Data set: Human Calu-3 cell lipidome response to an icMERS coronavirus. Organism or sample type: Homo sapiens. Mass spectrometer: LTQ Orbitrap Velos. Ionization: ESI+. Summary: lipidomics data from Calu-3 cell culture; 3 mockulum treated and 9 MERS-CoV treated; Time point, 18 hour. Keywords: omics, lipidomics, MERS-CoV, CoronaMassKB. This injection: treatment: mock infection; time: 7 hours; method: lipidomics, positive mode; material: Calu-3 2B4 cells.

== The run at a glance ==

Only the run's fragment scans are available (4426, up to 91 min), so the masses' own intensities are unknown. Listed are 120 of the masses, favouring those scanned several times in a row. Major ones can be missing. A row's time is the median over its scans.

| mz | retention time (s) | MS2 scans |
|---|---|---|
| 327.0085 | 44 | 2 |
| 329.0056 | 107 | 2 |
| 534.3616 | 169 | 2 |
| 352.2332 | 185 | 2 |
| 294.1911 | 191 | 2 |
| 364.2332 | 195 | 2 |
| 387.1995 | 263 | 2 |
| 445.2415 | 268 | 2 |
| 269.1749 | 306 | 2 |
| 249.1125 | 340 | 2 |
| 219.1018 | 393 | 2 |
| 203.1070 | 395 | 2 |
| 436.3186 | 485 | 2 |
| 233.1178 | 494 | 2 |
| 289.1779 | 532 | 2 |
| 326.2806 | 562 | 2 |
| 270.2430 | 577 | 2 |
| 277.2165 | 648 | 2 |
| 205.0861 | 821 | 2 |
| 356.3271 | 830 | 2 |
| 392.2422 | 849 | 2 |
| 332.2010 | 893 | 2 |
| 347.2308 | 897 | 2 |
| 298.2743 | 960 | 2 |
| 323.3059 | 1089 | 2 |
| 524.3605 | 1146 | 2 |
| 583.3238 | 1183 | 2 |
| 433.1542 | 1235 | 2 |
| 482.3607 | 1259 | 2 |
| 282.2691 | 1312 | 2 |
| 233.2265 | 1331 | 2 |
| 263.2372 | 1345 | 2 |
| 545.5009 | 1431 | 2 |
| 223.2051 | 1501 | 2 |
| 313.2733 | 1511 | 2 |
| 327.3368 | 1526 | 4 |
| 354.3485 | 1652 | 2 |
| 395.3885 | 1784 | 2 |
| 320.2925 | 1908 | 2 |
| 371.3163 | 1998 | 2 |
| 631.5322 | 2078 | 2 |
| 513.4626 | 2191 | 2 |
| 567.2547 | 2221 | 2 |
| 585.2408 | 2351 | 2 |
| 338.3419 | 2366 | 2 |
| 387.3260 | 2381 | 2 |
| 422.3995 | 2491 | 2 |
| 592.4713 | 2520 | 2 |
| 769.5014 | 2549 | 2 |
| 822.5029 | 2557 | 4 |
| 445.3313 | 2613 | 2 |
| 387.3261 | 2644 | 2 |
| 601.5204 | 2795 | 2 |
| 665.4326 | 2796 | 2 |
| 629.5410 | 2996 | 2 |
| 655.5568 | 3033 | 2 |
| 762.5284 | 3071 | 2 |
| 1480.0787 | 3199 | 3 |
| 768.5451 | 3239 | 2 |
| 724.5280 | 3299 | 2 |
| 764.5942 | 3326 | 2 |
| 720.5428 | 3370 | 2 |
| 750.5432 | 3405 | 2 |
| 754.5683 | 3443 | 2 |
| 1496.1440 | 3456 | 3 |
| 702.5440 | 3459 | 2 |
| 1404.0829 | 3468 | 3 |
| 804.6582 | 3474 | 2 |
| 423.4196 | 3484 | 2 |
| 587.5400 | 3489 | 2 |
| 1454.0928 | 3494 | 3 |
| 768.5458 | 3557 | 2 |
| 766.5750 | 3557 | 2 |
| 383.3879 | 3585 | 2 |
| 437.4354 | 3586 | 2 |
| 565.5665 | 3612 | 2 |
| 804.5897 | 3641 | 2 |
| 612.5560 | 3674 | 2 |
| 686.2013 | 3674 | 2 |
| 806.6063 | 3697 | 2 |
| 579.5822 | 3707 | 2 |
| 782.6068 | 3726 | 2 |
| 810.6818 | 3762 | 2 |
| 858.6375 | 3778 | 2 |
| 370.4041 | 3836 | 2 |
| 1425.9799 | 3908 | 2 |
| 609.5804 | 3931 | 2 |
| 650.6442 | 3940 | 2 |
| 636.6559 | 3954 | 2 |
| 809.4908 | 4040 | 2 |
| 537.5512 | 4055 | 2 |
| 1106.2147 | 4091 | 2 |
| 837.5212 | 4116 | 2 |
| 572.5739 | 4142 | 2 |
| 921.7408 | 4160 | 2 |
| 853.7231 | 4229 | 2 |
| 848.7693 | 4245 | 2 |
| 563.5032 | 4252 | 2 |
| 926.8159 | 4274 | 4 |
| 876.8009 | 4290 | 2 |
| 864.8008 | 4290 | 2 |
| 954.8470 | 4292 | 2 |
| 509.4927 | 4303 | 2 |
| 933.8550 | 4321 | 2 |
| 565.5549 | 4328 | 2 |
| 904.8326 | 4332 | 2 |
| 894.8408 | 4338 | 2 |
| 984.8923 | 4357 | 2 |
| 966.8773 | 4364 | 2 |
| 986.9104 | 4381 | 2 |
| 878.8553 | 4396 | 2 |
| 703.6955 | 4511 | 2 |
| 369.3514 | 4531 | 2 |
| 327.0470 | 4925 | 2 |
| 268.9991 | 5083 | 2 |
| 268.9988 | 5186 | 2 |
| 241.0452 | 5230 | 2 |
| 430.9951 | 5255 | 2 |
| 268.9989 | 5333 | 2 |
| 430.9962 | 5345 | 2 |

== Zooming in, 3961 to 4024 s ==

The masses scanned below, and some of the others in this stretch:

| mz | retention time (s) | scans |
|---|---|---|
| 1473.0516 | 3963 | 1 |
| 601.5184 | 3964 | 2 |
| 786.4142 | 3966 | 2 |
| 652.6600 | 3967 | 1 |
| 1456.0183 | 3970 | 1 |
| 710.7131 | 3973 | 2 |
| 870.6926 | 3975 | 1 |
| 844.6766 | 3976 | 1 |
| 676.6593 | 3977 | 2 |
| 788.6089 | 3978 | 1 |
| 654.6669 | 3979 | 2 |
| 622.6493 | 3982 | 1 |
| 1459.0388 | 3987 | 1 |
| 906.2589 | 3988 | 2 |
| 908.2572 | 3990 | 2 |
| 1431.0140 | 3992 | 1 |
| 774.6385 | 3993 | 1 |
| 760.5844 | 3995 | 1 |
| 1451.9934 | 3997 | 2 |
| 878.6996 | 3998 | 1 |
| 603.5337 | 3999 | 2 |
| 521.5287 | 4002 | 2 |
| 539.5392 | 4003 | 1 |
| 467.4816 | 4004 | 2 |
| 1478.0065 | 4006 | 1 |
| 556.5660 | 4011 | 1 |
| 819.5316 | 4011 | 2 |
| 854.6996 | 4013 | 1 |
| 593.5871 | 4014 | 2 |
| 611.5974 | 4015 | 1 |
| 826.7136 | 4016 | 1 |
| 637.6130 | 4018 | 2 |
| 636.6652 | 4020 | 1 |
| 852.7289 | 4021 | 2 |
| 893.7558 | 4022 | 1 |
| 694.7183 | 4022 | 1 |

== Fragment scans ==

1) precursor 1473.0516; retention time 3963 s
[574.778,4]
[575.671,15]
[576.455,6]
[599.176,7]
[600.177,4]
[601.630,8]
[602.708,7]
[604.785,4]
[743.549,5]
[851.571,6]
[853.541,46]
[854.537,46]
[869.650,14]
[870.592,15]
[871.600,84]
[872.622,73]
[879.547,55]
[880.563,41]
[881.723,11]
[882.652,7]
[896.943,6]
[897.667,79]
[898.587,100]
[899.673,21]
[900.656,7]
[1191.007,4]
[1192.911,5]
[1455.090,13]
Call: Ion formula probably C81H152NO17P2+. A better scan would help confirm this. Much of the strong signal is not assigned to this ion.

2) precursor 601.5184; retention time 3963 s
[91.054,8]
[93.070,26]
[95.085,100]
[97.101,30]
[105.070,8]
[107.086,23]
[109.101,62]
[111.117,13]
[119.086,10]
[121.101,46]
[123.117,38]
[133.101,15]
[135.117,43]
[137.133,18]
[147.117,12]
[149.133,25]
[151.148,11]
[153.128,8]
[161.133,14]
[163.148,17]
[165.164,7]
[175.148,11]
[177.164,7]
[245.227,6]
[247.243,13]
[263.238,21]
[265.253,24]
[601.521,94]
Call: C39H69O4+; most likely C39H70O5 as [M+H-H2O]+. No structure assigned.
Peaks: m/z 91.054 C7H7+; m/z 93.070 C7H9+; m/z 95.085 C7H11+; m/z 97.101 C7H13+; m/z 105.070 C8H9+; m/z 107.086 C8H11+; m/z 109.101 C8H13+; m/z 111.117 C8H15+; m/z 119.086 C9H11+; m/z 121.101 C9H13+; m/z 123.117 C9H15+; m/z 133.101 C10H13+; m/z 135.117 C10H15+; m/z 137.133 C10H17+; m/z 147.117 C11H15+; m/z 149.133 C11H17+; m/z 151.148 C11H19+; m/z 153.128 C10H17O+; m/z 161.133 C12H17+; m/z 163.148 C12H19+; m/z 165.164 C12H21+; m/z 175.148 C13H19+; m/z 177.164 C13H21+; m/z 245.227 C18H29+; m/z 247.243 C18H31+; m/z 263.238 C18H31O+; m/z 265.253 C18H33O+; m/z 601.521 precursor

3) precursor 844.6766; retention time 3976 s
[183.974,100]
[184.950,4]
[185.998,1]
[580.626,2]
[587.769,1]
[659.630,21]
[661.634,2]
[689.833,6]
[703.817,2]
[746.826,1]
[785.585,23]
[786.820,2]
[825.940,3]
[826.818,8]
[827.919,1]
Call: Ion formula probably C48H95NO8P+. A better scan would help confirm this. Much of the strong signal is not assigned to this ion.

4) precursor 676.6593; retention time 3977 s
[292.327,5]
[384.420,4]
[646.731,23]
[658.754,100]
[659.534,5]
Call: Likely inorganic or metal-containing ion.

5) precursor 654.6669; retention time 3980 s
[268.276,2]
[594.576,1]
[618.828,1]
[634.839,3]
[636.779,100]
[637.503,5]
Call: Likely inorganic or metal-containing ion.

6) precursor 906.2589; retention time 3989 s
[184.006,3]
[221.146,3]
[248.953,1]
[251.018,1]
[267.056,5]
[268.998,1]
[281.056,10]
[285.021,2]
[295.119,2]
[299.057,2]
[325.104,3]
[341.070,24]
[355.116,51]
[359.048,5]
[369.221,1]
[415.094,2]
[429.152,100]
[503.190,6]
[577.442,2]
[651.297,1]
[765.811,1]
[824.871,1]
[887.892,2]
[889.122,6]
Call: Likely siloxane background ion. A better scan would help confirm this.

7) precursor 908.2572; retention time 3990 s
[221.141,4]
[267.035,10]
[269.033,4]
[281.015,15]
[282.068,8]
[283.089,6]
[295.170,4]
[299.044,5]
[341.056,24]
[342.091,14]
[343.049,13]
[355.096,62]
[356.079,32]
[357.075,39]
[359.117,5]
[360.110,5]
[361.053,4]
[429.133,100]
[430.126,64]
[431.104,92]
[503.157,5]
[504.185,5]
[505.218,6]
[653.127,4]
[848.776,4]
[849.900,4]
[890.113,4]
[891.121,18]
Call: Likely siloxane background ion. A better scan would help confirm this.

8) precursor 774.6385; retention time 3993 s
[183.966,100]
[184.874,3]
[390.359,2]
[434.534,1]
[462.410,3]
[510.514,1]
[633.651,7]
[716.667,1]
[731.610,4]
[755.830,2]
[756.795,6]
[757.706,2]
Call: Ion formula probably C44H89NO7P+. A better scan would help confirm this. Much of the strong signal is not assigned to this ion.

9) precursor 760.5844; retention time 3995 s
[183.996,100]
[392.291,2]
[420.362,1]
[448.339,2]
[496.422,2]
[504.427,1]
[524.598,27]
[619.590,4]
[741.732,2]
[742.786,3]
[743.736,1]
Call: Likely the lipid PC 34:1 (C42H82NO8P, [M+H]+).

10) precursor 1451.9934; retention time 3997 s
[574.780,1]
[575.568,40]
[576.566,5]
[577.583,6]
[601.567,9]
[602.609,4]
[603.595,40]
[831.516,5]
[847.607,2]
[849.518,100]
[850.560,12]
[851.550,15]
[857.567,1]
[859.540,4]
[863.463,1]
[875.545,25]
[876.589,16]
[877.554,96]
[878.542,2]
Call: Ion formula probably C79H146NaO17P2+. A better scan would help confirm this. Much of the strong signal is not assigned to this ion.

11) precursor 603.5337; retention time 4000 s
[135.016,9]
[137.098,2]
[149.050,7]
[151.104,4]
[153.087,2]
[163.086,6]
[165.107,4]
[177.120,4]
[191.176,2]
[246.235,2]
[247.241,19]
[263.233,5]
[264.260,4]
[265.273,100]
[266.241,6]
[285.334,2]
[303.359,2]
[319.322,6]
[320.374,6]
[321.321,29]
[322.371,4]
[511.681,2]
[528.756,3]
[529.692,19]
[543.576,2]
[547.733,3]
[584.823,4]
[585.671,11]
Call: Composition C39H71O4+; not identified further. A better scan would help confirm this.

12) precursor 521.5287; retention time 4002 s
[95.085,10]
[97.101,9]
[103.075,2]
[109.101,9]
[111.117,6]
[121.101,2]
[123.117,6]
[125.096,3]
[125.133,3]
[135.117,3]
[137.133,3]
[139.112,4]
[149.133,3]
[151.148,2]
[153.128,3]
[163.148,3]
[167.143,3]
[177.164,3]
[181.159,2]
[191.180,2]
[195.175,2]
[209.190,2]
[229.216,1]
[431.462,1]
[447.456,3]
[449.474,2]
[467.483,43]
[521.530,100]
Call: Ion formula probably C35H69O2+. Another ion of the same compound would help confirm this.
Peaks: m/z 95.085 C7H11+; m/z 97.101 C7H13+; m/z 103.075 C5H11O2+; m/z 109.101 C8H13+; m/z 111.117 C8H15+; m/z 121.101 C9H13+; m/z 123.117 C9H15+; m/z 125.096 C8H13O+; m/z 125.133 C9H17+; m/z 135.117 C10H15+; m/z 137.133 C10H17+; m/z 139.112 C9H15O+; m/z 149.133 C11H17+; m/z 153.128 C10H17O+; m/z 163.148 C12H19+; m/z 167.143 C11H19O+; m/z 177.164 C13H21+; m/z 181.159 C12H21O+; m/z 195.175 C13H23O+; m/z 447.456 C31H59O+; m/z 449.474 C31H61O+; m/z 467.483 C31H63O2+; m/z 521.530 precursor

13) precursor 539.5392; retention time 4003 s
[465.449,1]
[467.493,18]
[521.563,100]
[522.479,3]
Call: Ion formula probably C35H71O3+. A better scan would help confirm this. Much of the strong signal is not assigned to this ion.

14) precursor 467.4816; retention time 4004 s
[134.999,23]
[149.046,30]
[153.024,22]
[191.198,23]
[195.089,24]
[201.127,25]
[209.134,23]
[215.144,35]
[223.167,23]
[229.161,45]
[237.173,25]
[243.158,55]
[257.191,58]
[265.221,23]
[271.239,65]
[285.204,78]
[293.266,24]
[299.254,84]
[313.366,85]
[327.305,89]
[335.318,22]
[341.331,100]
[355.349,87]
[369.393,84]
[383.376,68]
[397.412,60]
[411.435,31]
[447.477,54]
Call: Ion formula probably C31H63O2+. A better scan would help confirm this. Much of the strong signal is not assigned to this ion.

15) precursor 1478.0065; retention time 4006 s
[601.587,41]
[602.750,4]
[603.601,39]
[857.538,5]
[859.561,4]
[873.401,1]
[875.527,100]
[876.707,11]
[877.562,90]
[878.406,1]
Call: Ion formula probably C81H148NaO17P2+. A better scan would help confirm this. Much of the strong signal is not assigned to this ion.

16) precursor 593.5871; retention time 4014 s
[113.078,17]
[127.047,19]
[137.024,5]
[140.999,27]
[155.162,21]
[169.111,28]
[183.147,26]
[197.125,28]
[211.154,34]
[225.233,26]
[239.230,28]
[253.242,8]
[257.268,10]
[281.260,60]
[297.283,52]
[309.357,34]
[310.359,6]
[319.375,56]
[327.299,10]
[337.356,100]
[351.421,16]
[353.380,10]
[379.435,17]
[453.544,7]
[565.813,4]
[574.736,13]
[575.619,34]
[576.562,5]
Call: Ion formula probably C39H77O3+. A better scan would help confirm this. Much of the strong signal is not assigned to this ion.

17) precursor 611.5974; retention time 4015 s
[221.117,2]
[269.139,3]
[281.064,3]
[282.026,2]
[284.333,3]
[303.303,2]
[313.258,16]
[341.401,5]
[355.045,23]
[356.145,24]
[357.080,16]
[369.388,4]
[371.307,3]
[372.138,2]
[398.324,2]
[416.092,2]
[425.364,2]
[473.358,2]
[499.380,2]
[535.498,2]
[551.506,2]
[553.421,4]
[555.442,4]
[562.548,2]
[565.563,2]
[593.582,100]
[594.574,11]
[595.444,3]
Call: Ion formula probably C39H79O4+. A better scan would help confirm this.

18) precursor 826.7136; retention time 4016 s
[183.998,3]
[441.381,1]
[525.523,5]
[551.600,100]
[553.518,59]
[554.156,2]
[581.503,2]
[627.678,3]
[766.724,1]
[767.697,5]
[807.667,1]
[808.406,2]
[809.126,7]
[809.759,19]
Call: Composition C49H96NO8+; not identified further. Likely class: Glycerolipids. A better scan would help confirm this.
Peaks: m/z 525.523 C34H69O3+; m/z 553.518 C35H69O4+

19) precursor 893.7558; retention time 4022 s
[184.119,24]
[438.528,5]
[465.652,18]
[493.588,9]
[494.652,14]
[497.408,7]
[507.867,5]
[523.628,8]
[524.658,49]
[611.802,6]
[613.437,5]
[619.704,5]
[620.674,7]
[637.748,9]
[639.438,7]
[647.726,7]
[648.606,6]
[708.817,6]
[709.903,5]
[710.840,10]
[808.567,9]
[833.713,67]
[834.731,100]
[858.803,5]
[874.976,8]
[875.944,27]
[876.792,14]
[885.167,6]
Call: Composition C53H101N2O8+; not identified further. Another ion of the same compound would help confirm this.
Peaks: m/z 833.713 C51H95NO7+•; m/z 834.731 C52H98O7+•

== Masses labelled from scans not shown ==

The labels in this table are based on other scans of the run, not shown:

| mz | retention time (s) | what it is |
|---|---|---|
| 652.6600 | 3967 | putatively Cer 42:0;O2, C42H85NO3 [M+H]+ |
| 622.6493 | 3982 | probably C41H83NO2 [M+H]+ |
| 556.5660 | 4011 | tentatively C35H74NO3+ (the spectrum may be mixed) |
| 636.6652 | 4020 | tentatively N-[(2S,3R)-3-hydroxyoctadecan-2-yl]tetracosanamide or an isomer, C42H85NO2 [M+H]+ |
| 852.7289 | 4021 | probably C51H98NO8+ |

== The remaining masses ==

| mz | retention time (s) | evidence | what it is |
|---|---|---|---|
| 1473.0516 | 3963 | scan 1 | tentatively C81H152NO17P2+ (the spectrum may be mixed) |
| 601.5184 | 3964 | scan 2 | probably C39H70O5 [M+H-H2O]+ |
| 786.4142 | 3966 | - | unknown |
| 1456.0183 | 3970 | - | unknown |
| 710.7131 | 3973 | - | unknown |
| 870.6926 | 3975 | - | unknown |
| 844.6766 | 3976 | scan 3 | tentatively C48H95NO8P+ (the spectrum may be mixed) |
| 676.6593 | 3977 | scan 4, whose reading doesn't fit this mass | unknown |
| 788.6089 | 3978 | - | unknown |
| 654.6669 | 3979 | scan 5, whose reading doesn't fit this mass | unknown |
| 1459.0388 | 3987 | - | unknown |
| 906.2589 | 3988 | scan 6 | probably a siloxane background ion |
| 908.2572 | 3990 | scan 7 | probably a siloxane background ion |
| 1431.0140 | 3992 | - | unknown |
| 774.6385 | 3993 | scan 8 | tentatively C44H89NO7P+ (the spectrum may be mixed) |
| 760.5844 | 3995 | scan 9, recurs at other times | likely PC 34:1, C42H82NO8P [M+H]+ (perhaps background, or a peak's tail) |
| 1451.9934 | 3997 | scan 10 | tentatively C79H146NaO17P2+ (the spectrum may be mixed) |
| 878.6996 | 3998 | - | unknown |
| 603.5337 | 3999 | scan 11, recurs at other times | probably C39H71O4+ (perhaps background, or a peak's tail) |
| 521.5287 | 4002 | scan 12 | tentatively C35H69O2+ |
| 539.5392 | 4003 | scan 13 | tentatively C35H71O3+ (the spectrum may be mixed) |
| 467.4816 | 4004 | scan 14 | tentatively C31H63O2+ (the spectrum may be mixed) |
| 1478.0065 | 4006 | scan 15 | tentatively C81H148NaO17P2+ (the spectrum may be mixed) |
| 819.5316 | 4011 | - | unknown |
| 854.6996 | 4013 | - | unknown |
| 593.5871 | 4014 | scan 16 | tentatively C39H77O3+ (the spectrum may be mixed) |
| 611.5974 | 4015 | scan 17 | tentatively C39H79O4+ |
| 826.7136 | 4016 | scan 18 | probably C49H96NO8+ |
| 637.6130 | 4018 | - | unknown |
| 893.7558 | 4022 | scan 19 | probably C53H101N2O8+ |
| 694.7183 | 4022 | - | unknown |